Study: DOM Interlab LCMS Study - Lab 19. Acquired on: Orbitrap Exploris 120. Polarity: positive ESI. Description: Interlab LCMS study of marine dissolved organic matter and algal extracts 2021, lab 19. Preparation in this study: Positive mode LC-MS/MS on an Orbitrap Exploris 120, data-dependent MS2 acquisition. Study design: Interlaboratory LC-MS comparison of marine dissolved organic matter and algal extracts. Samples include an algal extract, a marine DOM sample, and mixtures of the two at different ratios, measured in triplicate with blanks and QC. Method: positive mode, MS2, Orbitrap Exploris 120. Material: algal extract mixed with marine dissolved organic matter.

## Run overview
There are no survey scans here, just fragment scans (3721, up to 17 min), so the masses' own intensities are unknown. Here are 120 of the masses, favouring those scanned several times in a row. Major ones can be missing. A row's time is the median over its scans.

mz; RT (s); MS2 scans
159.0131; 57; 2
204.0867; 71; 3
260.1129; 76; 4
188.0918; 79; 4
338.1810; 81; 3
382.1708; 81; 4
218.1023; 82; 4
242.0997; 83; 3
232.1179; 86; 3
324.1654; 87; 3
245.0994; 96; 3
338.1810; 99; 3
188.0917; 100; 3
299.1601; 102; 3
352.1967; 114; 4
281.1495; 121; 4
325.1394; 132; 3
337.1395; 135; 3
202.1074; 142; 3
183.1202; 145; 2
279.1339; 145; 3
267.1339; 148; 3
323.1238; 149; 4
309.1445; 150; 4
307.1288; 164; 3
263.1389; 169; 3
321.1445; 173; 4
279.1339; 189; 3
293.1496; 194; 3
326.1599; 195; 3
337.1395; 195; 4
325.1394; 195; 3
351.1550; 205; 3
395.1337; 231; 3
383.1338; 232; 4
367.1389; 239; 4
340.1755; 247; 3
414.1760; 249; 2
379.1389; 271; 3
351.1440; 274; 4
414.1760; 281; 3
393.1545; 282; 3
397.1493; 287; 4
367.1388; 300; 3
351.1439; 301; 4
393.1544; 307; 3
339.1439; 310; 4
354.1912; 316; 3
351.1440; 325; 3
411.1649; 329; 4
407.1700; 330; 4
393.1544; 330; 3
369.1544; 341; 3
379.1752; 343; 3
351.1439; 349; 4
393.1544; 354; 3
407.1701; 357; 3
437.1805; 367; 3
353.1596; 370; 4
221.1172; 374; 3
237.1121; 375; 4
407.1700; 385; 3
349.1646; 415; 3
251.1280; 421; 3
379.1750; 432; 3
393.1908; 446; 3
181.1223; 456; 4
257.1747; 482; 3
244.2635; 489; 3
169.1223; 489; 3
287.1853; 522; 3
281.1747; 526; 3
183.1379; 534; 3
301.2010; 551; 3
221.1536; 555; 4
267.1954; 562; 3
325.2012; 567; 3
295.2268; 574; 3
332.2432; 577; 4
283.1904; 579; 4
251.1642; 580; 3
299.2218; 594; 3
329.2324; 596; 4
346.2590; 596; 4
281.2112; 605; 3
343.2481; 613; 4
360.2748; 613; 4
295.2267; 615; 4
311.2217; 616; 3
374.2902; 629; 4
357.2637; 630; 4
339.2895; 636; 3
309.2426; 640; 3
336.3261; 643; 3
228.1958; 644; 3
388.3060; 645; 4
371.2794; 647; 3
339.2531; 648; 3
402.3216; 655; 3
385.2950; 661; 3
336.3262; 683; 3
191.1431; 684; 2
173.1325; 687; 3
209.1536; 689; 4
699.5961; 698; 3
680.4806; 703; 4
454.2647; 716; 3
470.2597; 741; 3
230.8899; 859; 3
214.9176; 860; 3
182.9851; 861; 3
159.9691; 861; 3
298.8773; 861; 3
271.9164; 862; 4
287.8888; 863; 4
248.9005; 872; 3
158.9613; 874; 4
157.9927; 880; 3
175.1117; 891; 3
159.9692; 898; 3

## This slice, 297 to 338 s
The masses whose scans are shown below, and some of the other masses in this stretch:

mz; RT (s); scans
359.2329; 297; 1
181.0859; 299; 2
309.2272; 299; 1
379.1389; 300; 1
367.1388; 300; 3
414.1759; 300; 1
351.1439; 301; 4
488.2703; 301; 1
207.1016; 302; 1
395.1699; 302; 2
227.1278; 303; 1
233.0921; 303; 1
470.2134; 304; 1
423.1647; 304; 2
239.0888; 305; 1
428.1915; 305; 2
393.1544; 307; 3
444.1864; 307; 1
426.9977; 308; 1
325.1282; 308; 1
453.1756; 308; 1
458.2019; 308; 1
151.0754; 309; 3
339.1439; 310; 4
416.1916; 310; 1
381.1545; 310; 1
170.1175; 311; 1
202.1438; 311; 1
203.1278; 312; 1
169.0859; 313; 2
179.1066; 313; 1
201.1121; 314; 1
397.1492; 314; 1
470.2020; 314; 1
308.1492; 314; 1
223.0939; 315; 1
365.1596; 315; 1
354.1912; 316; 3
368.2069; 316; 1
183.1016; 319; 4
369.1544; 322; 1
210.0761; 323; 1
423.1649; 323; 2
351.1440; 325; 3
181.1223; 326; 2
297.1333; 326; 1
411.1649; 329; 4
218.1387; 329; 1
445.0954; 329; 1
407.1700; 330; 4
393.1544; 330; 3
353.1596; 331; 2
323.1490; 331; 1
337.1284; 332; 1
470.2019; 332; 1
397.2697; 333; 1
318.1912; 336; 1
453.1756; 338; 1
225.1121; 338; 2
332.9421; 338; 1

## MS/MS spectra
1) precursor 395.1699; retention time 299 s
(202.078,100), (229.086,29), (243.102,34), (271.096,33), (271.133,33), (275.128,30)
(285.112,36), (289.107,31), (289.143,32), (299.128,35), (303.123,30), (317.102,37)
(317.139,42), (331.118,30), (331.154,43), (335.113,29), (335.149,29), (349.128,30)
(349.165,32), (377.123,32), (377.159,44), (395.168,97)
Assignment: C20H27O8+; most likely C20H26O8 as [M+H]+. No structure assigned. (p = 0.95).
Assigned peaks: 395.168: precursor; 377.159: C20H25O7+ (loss of H2O); 349.165: C19H25O6+ (loss of CH2O2); 349.128: C18H21O7+ (loss of C2H6O); 335.149: C18H23O6+ (loss of C2H4O2); 335.113: C17H19O7+ (loss of C3H8O); 331.154: C19H23O5+ (loss of CH2O2 + H2O); 331.118: C18H19O6+; 317.139: C18H21O5+ (loss of C2H6O3); 317.102: C17H17O6+; 303.123: C17H19O5+ (loss of C3H8O3); 299.128: C18H19O4+; 289.143: C17H21O4+; 289.107: C16H17O5+; 285.112: C17H17O4+; 275.128: C16H19O4+; 271.133: C17H19O3+; 243.102: C15H15O3+; 229.086: C14H13O3+

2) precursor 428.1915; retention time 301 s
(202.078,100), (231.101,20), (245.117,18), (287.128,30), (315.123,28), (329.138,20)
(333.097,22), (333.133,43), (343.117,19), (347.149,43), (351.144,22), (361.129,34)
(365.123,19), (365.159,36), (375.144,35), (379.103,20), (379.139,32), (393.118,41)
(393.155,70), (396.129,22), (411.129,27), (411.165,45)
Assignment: C20H30NO9+; most likely C20H26O9 as [M+NH4]+. No structure assigned. (p = 0.94).
Assigned peaks: 411.165: C20H27O9+ (loss of NH3); 393.155: C20H25O8+ (loss of H2O + NH3); 379.139: C19H23O8+; 375.144: C20H23O7+ (loss of 2 H2O + NH3); 365.159: C19H25O7+ (loss of CH5NO2); 365.123: C18H21O8+; 361.129: C19H21O7+; 351.144: C18H23O7+ (loss of C2H7NO2); 347.149: C19H23O6+; 343.117: C19H19O6+; 333.133: C18H21O6+; 333.097: C17H17O7+; 329.138: C19H21O5+; 315.123: C18H19O5+; 287.128: C17H19O4+; 245.117: C15H17O3+; 231.101: C14H15O3+

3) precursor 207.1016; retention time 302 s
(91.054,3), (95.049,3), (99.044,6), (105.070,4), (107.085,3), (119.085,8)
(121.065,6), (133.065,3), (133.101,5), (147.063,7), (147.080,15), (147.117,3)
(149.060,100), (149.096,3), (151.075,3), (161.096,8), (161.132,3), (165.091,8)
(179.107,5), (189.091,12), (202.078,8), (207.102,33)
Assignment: The ion is C12H15O3+. (p = 0.99).
Assigned peaks: 207.102: precursor; 189.091: C12H13O2+ (loss of H2O); 179.107: C11H15O2+ (loss of CO); 165.091: C10H13O2+ (loss of C2H2O); 161.096: C11H13O+ (loss of CH2O2); 149.060: C9H9O2+ (loss of C3H6O); 147.080: C10H11O+ (loss of C2H4O2); 133.101: C10H13+ (loss of C2H2O3); 121.065: C8H9O+ (loss of C4H6O2); 119.085: C9H11+ (loss of C3H4O3); 99.044: C5H7O2+

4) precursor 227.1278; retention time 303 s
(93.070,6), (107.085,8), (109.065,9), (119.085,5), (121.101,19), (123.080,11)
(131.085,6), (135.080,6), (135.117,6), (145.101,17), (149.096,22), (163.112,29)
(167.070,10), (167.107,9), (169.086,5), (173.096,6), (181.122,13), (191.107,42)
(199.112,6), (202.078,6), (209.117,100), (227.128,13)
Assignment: C12H19O4+; most likely C12H18O4 as [M+H]+. No structure assigned. (p = 0.96).
Assigned peaks: 227.128: precursor; 209.117: C12H17O3+ (loss of H2O); 191.107: C12H15O2+ (loss of 2 H2O); 181.122: C11H17O2+ (loss of CH2O2); 173.096: C12H13O+ (loss of 3 H2O); 169.086: C9H13O3+ (loss of C3H6O); 167.107: C10H15O2+ (loss of C2H4O2); 167.070: C9H11O3+ (loss of C3H8O); 163.112: C11H15O+ (loss of CH2O2 + H2O); 149.096: C10H13O+ (loss of C2H6O3); 145.101: C11H13+; 135.117: C10H15+ (loss of C2H4O4); 135.080: C9H11O+ (loss of C3H8O3); 131.085: C10H11+; 119.085: C9H11+; 109.065: C7H9O+; 107.085: C8H11+; 93.070: C7H9+

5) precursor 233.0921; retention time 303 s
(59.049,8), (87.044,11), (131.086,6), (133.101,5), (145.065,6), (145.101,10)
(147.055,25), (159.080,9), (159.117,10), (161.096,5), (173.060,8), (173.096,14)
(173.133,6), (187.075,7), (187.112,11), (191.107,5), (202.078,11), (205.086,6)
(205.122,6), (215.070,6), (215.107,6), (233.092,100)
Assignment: C12H13N2O3+; most likely C12H12N2O3 as [M+H]+. No structure assigned. (p = 0.95).
Assigned peaks: 233.092: precursor; 173.060: C11H9O2+ (loss of CH4N2O); 161.096: C11H13O+ (loss of CN2O2); 159.080: C11H11O+ (loss of CH2N2O2); 147.055: C8H7N2O+ (loss of C4H6O2); 145.101: C11H13+ (loss of CN2O3); 145.065: C10H9O+ (loss of C2H4N2O2); 133.101: C10H13+ (loss of C2N2O3); 131.086: C10H11+; 87.044: C4H7O2+; 59.049: C3H7O+

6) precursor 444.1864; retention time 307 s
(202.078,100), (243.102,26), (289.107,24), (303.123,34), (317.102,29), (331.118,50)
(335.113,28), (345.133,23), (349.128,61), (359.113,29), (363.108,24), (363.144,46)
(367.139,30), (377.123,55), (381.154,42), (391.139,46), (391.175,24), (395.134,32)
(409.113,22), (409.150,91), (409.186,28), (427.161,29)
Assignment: The ion is C20H30NO10+. (p = 0.99).
Assigned peaks: 427.161: C20H27O10+ (loss of NH3); 409.150: C20H25O9+ (loss of H2O + NH3); 395.134: C19H23O9+; 391.139: C20H23O8+ (loss of 2 H2O + NH3); 381.154: C19H25O8+ (loss of CH5NO2); 377.123: C19H21O8+; 367.139: C18H23O8+ (loss of C2H7NO2); 363.144: C19H23O7+; 363.108: C18H19O8+; 359.113: C19H19O7+; 349.128: C18H21O7+; 345.133: C19H21O6+; 335.113: C17H19O7+; 331.118: C18H19O6+; 317.102: C17H17O6+; 303.123: C17H19O5+; 243.102: C15H15O3+

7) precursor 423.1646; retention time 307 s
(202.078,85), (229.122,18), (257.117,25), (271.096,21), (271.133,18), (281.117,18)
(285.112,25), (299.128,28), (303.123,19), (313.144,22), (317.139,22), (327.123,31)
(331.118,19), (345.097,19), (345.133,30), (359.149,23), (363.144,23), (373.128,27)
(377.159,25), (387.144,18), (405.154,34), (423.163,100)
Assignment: The ion is C21H27O9+. (p = 0.99).
Assigned peaks: 423.163: precursor; 405.154: C21H25O8+ (loss of H2O); 387.144: C21H23O7+ (loss of 2 H2O); 377.159: C20H25O7+ (loss of CH2O2); 373.128: C20H21O7+; 363.144: C19H23O7+ (loss of C2H4O2); 359.149: C20H23O6+ (loss of CH2O2 + H2O); 345.133: C19H21O6+ (loss of C2H6O3); 345.097: C18H17O7+; 331.118: C18H19O6+ (loss of C3H8O3); 327.123: C19H19O5+; 317.139: C18H21O5+; 313.144: C19H21O4+; 303.123: C17H19O5+; 299.128: C18H19O4+; 285.112: C17H17O4+; 281.117: C18H17O3+; 271.133: C17H19O3+; 271.096: C16H15O4+; 257.117: C16H17O3+; 229.122: C15H17O2+

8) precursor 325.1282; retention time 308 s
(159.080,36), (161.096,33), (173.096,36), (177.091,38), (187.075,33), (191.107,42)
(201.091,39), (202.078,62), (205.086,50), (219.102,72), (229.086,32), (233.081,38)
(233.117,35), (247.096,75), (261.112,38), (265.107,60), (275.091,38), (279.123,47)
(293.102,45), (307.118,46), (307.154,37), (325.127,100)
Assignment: The ion is C16H21O7+. (p = 1.00).
Assigned peaks: 325.127: precursor; 307.118: C16H19O6+ (loss of H2O); 293.102: C15H17O6+ (loss of CH4O); 279.123: C15H19O5+ (loss of CH2O2); 275.091: C15H15O5+; 265.107: C14H17O5+ (loss of C2H4O2); 261.112: C15H17O4+ (loss of CH2O2 + H2O); 247.096: C14H15O4+ (loss of C2H6O3); 233.117: C14H17O3+ (loss of C2H4O4); 233.081: C13H13O4+ (loss of C3H8O3); 229.086: C14H13O3+; 219.102: C13H15O3+; 205.086: C12H13O3+; 201.091: C13H13O2+; 191.107: C12H15O2+; 187.075: C12H11O2+; 177.091: C11H13O2+; 173.096: C12H13O+; 161.096: C11H13O+; 159.080: C11H11O+

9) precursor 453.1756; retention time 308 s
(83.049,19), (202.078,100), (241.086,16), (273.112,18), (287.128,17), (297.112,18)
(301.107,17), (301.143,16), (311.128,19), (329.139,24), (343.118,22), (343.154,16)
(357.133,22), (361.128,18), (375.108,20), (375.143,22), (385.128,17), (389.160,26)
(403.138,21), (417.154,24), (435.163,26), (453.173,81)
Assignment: The ion is C22H29O10+. (p = 0.93).
Assigned peaks: 453.173: precursor; 417.154: C22H25O8+ (loss of 2 H2O); 403.138: C21H23O8+; 389.160: C21H25O7+ (loss of CH2O2 + H2O); 385.128: C21H21O7+; 375.143: C20H23O7+ (loss of C2H6O3); 375.108: C19H19O8+; 361.128: C19H21O7+ (loss of C3H8O3); 357.133: C20H21O6+; 343.154: C20H23O5+; 343.118: C19H19O6+; 329.139: C19H21O5+; 311.128: C19H19O4+; 301.143: C18H21O4+; 301.107: C17H17O5+; 287.128: C17H19O4+; 273.112: C16H17O4+; 241.086: C15H13O3+; 83.049: C5H7O+

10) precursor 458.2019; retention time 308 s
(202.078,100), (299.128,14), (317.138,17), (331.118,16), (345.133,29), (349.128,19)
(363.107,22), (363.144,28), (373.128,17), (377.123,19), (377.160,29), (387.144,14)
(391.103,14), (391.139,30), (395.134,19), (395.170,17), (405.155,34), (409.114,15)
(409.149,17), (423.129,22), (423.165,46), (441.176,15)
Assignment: C21H32NO10+; most likely C21H28O10 as [M+NH4]+. No structure assigned. (p = 0.93).
Assigned peaks: 441.176: C21H29O10+ (loss of NH3); 423.165: C21H27O9+ (loss of H2O + NH3); 409.149: C20H25O9+; 405.155: C21H25O8+ (loss of 2 H2O + NH3); 395.170: C20H27O8+ (loss of CH5NO2); 395.134: C19H23O9+; 391.139: C20H23O8+; 387.144: C21H23O7+; 377.160: C20H25O7+; 377.123: C19H21O8+; 373.128: C20H21O7+; 363.144: C19H23O7+; 363.107: C18H19O8+; 349.128: C18H21O7+; 345.133: C19H21O6+; 331.118: C18H19O6+; 317.138: C18H21O5+; 299.128: C18H19O4+

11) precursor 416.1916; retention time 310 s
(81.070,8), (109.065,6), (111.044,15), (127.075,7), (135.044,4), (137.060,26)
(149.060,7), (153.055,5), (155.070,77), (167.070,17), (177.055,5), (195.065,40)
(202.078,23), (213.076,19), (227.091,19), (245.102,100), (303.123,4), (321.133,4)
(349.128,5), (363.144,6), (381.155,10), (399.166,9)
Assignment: C19H30NO9+; most likely C19H26O9 as [M+NH4]+. No structure assigned. (p = 0.99).
Assigned peaks: 399.166: C19H27O9+ (loss of NH3); 381.155: C19H25O8+ (loss of H2O + NH3); 363.144: C19H23O7+ (loss of 2 H2O + NH3); 349.128: C18H21O7+; 321.133: C17H21O6+; 303.123: C17H19O5+; 245.102: C11H17O6+; 227.091: C11H15O5+; 213.076: C10H13O5+; 195.065: C10H11O4+; 177.055: C10H9O3+; 167.070: C9H11O3+; 155.070: C8H11O3+; 153.055: C8H9O3+; 149.060: C9H9O2+; 137.060: C8H9O2+; 135.044: C8H7O2+; 127.075: C7H11O2+; 111.044: C6H7O2+; 109.065: C7H9O+; 81.070: C6H9+

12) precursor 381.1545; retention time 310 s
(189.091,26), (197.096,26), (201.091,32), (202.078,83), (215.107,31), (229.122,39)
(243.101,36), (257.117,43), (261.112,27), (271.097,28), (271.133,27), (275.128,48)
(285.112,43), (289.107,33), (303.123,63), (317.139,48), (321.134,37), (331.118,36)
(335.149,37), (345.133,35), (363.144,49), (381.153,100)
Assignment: The ion is C19H25O8+. (p = 1.00).
Assigned peaks: 381.153: precursor; 363.144: C19H23O7+ (loss of H2O); 345.133: C19H21O6+ (loss of 2 H2O); 335.149: C18H23O6+ (loss of CH2O2); 331.118: C18H19O6+; 321.134: C17H21O6+ (loss of C2H4O2); 317.139: C18H21O5+ (loss of CH2O2 + H2O); 303.123: C17H19O5+ (loss of C2H6O3); 289.107: C16H17O5+ (loss of C3H8O3); 285.112: C17H17O4+; 275.128: C16H19O4+; 271.133: C17H19O3+; 271.097: C16H15O4+; 261.112: C15H17O4+; 257.117: C16H17O3+; 243.101: C15H15O3+; 229.122: C15H17O2+; 215.107: C14H15O2+; 201.091: C13H13O2+; 197.096: C14H13O+; 189.091: C12H13O2+

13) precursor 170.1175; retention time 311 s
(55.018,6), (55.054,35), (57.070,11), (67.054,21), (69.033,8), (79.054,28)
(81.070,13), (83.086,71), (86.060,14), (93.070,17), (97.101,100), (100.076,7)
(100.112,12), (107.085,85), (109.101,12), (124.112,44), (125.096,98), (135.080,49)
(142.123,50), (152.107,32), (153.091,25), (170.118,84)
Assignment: The ion is C9H16NO2+. Possibly formed in the source. (p = 1.00).
Assigned peaks: 170.118: precursor; 153.091: C9H13O2+ (loss of NH3); 152.107: C9H14NO+ (loss of H2O); 142.123: C8H16NO+ (loss of CO); 135.080: C9H11O+ (loss of H2O + NH3); 125.096: C8H13O+ (loss of CH3NO); 124.112: C8H14N+ (loss of CH2O2); 109.101: C8H13+ (loss of CH3NO2); 107.085: C8H11+ (loss of CH5NO2); 100.112: C6H14N+ (loss of C3H2O2); 100.076: C5H10NO+ (loss of C4H6O); 97.101: C7H13+ (loss of C2H3NO2); 93.070: C7H9+ (loss of C2H7NO2); 86.060: C4H8NO+ (loss of C5H8O); 83.086: C6H11+ (loss of C3H5NO2); 81.070: C6H9+ (loss of C3H7NO2); 79.054: C6H7+ (loss of C3H9NO2); 69.033: C4H5O+; 67.054: C5H7+; 57.070: C4H9+; 55.054: C4H7+; 55.018: C3H3O+

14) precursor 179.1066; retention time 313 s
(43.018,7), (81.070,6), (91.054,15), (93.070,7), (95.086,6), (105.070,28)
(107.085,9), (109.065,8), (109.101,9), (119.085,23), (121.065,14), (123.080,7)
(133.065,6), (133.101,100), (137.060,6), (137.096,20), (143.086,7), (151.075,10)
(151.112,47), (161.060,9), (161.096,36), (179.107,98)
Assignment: The ion is C11H15O2+. (p = 1.00).
Assigned peaks: 179.107: precursor; 161.096: C11H13O+ (loss of H2O); 151.112: C10H15O+ (loss of CO); 151.075: C9H11O2+ (loss of C2H4); 143.086: C11H11+ (loss of 2 H2O); 137.096: C9H13O+ (loss of C2H2O); 137.060: C8H9O2+ (loss of C3H6); 133.101: C10H13+ (loss of CH2O2); 133.065: C9H9O+ (loss of C2H6O); 121.065: C8H9O+ (loss of C3H6O); 119.085: C9H11+ (loss of C2H4O2); 109.101: C8H13+ (loss of C3H2O2); 109.065: C7H9O+ (loss of C4H6O); 107.085: C8H11+ (loss of C3H4O2); 105.070: C8H9+ (loss of C3H6O2); 95.086: C7H11+ (loss of C4H4O2); 93.070: C7H9+ (loss of C4H6O2); 91.054: C7H7+ (loss of C4H8O2); 81.070: C6H9+ (loss of C5H6O2); 43.018: C2H3O+

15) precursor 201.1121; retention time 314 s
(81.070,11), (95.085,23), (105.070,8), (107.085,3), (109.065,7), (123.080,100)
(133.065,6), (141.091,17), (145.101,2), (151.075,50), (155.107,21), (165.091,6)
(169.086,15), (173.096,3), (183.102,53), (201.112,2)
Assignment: The ion is C10H17O4+. (p = 1.00).
Assigned peaks: 201.112: precursor; 183.102: C10H15O3+ (loss of H2O); 169.086: C9H13O3+ (loss of CH4O); 165.091: C10H13O2+ (loss of 2 H2O); 155.107: C9H15O2+ (loss of CH2O2); 151.075: C9H11O2+; 141.091: C8H13O2+ (loss of C2H4O2); 133.065: C9H9O+; 109.065: C7H9O+ (loss of C3H8O3); 105.070: C8H9+; 95.085: C7H11+; 81.070: C6H9+

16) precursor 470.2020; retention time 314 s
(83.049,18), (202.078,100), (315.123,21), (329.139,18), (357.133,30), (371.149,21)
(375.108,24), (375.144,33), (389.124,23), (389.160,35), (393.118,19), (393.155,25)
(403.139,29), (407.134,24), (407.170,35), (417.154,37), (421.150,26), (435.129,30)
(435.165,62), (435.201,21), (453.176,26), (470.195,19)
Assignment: C22H32NO10+; most likely C22H28O10 as [M+NH4]+. No structure assigned. (p = 0.98).
Assigned peaks: 453.176: C22H29O10+ (loss of NH3); 435.165: C22H27O9+ (loss of H2O + NH3); 421.150: C21H25O9+; 417.154: C22H25O8+ (loss of 2 H2O + NH3); 407.170: C21H27O8+ (loss of CH5NO2); 407.134: C20H23O9+; 403.139: C21H23O8+; 393.155: C20H25O8+ (loss of C2H7NO2); 393.118: C19H21O9+; 389.160: C21H25O7+; 389.124: C20H21O8+; 375.144: C20H23O7+; 375.108: C19H19O8+; 371.149: C21H23O6+; 357.133: C20H21O6+; 329.139: C19H21O5+; 83.049: C5H7O+

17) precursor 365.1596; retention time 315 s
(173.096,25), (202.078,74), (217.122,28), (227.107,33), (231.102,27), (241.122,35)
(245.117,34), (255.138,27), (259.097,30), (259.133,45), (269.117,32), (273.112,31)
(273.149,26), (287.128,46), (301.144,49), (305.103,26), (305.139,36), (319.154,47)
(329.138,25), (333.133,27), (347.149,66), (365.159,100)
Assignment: C19H25O7+; most likely C19H24O7 as [M+H]+. No structure assigned. (p = 0.94).
Assigned peaks: 365.159: precursor; 347.149: C19H23O6+ (loss of H2O); 333.133: C18H21O6+ (loss of CH4O); 329.138: C19H21O5+ (loss of 2 H2O); 319.154: C18H23O5+ (loss of CH2O2); 305.139: C17H21O5+ (loss of C2H4O2); 305.103: C16H17O6+ (loss of C3H8O); 301.144: C18H21O4+ (loss of CH2O2 + H2O); 287.128: C17H19O4+ (loss of C2H6O3); 273.149: C17H21O3+ (loss of C2H4O4); 273.112: C16H17O4+ (loss of C3H8O3); 269.117: C17H17O3+; 259.133: C16H19O3+; 259.097: C15H15O4+; 255.138: C17H19O2+; 245.117: C15H17O3+; 241.122: C16H17O2+; 231.102: C14H15O3+; 227.107: C15H15O2+; 217.122: C14H17O2+; 173.096: C12H13O+

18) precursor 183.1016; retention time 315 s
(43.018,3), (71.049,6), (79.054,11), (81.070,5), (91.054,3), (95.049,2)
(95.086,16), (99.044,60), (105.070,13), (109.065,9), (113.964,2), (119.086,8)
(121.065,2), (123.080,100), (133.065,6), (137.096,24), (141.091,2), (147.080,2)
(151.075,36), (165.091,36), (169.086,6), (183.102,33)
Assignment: The ion is C10H15O3+. (p = 1.00).
Assigned peaks: 183.102: precursor; 169.086: C9H13O3+ (loss of CH2); 165.091: C10H13O2+ (loss of H2O); 151.075: C9H11O2+ (loss of CH4O); 137.096: C9H13O+ (loss of CH2O2); 133.065: C9H9O+; 119.086: C9H11+ (loss of CH2O2 + H2O); 109.065: C7H9O+ (loss of C3H6O2); 105.070: C8H9+ (loss of C2H6O3); 99.044: C5H7O2+ (loss of C5H8O); 95.086: C7H11+ (loss of C3H4O3); 81.070: C6H9+; 79.054: C6H7+; 71.049: C4H7O+

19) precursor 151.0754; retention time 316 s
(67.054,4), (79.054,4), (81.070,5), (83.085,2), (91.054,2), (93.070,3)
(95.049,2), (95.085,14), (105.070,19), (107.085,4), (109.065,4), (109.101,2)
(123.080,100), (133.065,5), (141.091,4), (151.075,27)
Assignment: The ion is C9H11O2+. (p = 1.00).
Assigned peaks: 151.075: precursor; 133.065: C9H9O+ (loss of H2O); 105.070: C8H9+ (loss of CH2O2); 95.085: C7H11+ (loss of C2O2); 81.070: C6H9+ (loss of C3H2O2); 67.054: C5H7+ (loss of C4H4O2)

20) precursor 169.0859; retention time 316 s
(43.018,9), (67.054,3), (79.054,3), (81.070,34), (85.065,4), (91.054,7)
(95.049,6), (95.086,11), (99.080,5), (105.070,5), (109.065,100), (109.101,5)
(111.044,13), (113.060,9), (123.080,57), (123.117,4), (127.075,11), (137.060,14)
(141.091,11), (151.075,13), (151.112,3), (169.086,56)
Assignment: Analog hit: Vanylglycol | COc1cc(C(O)CO)ccc1O | [M+H-H2O]+ | delta +2.0157 | +H2. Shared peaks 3, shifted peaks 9. That gives C9H13O3+. Treat the relationship as a lead only.
Assigned peaks: 169.086: precursor; 151.075: C9H11O2+ (loss of H2O); 137.060: C8H9O2+ (loss of CH4O); 127.075: C7H11O2+ (loss of C2H2O); 113.060: C6H9O2+ (loss of C3H4O); 111.044: C6H7O2+ (loss of C3H6O); 109.065: C7H9O+ (loss of C2H4O2); 95.049: C6H7O+ (loss of C3H6O2); 91.054: C7H7+ (loss of C2H6O3); 81.070: C6H9+ (loss of C3H4O3); 79.054: C6H7+ (loss of C3H6O3); 67.054: C5H7+

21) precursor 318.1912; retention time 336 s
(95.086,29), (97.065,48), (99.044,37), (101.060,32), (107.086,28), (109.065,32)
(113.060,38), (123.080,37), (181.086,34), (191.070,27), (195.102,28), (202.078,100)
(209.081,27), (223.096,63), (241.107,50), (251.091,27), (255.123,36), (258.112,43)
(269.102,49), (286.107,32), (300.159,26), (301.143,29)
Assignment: The ion is C15H28NO6+. This scan alone may not settle the call.

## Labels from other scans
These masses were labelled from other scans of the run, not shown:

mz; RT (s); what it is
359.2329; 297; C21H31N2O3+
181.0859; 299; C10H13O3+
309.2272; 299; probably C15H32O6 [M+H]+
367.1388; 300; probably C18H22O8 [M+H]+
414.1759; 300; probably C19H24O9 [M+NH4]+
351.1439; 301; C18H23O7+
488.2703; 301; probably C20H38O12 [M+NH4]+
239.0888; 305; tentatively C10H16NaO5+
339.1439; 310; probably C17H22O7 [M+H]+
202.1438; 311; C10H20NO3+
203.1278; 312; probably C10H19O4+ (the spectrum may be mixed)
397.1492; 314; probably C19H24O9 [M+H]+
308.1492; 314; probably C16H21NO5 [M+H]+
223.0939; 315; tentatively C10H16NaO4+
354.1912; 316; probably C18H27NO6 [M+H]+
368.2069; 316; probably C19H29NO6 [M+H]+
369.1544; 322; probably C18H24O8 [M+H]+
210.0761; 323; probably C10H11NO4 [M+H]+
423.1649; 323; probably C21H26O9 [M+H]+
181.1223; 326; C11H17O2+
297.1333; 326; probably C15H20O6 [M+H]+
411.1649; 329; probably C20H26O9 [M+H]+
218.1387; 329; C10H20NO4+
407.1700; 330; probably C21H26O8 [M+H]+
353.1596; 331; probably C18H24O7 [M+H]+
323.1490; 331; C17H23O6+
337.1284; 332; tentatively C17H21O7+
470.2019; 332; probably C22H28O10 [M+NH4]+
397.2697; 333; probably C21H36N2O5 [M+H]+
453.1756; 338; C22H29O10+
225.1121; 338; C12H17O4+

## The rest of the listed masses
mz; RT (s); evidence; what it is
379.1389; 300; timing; probably [M+H-H2O]+ of the molecule that gives 414.1759 (C19H24O9)
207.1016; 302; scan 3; C12H15O3+
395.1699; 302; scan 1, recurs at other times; probably C20H26O8 [M+H]+ (perhaps background, or a peak's tail)
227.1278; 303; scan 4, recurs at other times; probably C12H18O4 [M+H]+ (perhaps background, or a peak's tail)
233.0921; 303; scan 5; probably C12H12N2O3 [M+H]+
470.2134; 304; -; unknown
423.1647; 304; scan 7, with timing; probably [M+H-H2O]+ of the molecule that gives 458.2019 (C21H28O10)
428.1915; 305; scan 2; probably C20H26O9 [M+NH4]+
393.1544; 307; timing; probably [M+H-H2O]+ of the molecule that gives 428.1915 (C20H26O9)
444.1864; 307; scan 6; C20H30NO10+
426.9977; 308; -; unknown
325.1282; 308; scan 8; C16H21O7+
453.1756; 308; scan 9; C22H29O10+
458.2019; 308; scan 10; probably C21H28O10 [M+NH4]+
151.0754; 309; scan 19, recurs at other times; C9H11O2+ (perhaps background, or a peak's tail)
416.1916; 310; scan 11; probably C19H26O9 [M+NH4]+
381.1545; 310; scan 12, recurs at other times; C19H25O8+ (perhaps background, or a peak's tail)
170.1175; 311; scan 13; C9H16NO2+
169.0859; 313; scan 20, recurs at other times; C9H13O3+ (perhaps background, or a peak's tail)
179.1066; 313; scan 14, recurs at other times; C11H15O2+ (perhaps background, or a peak's tail)
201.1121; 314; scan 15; C10H17O4+
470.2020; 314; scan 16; probably C22H28O10 [M+NH4]+
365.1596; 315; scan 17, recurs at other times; probably C19H24O7 [M+H]+ (perhaps background, or a peak's tail)
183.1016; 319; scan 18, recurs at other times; C10H15O3+ (perhaps background, or a peak's tail)
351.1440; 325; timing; probably [M+H-H2O]+ of the molecule that gives 369.1544 (C18H24O8)
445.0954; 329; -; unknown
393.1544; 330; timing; probably [M+H-H2O]+ of the molecule that gives 411.1649 (C20H26O9)
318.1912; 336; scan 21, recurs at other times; probably C15H28NO6+ (perhaps background, or a peak's tail)
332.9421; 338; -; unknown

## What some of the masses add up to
- At 300 s, 2 masses probably come from one molecule, C19H24O9: 414.1759 [M+NH4]+ and 379.1389 [M+H-H2O]+.
- At 305 s, 2 masses probably come from one molecule, C20H26O9: 428.1915 [M+NH4]+ and 393.1544 [M+H-H2O]+.
- At 308 s, 2 masses probably come from one molecule, C21H28O10: 458.2019 [M+NH4]+ and 423.1647 [M+H-H2O]+.
- At 322 s, 2 masses probably come from one molecule, C18H24O8: 369.1544 [M+H]+ and 351.1440 [M+H-H2O]+.
- At 329 s, 2 masses probably come from one molecule, C20H26O9: 411.1649 [M+H]+ and 393.1544 [M+H-H2O]+.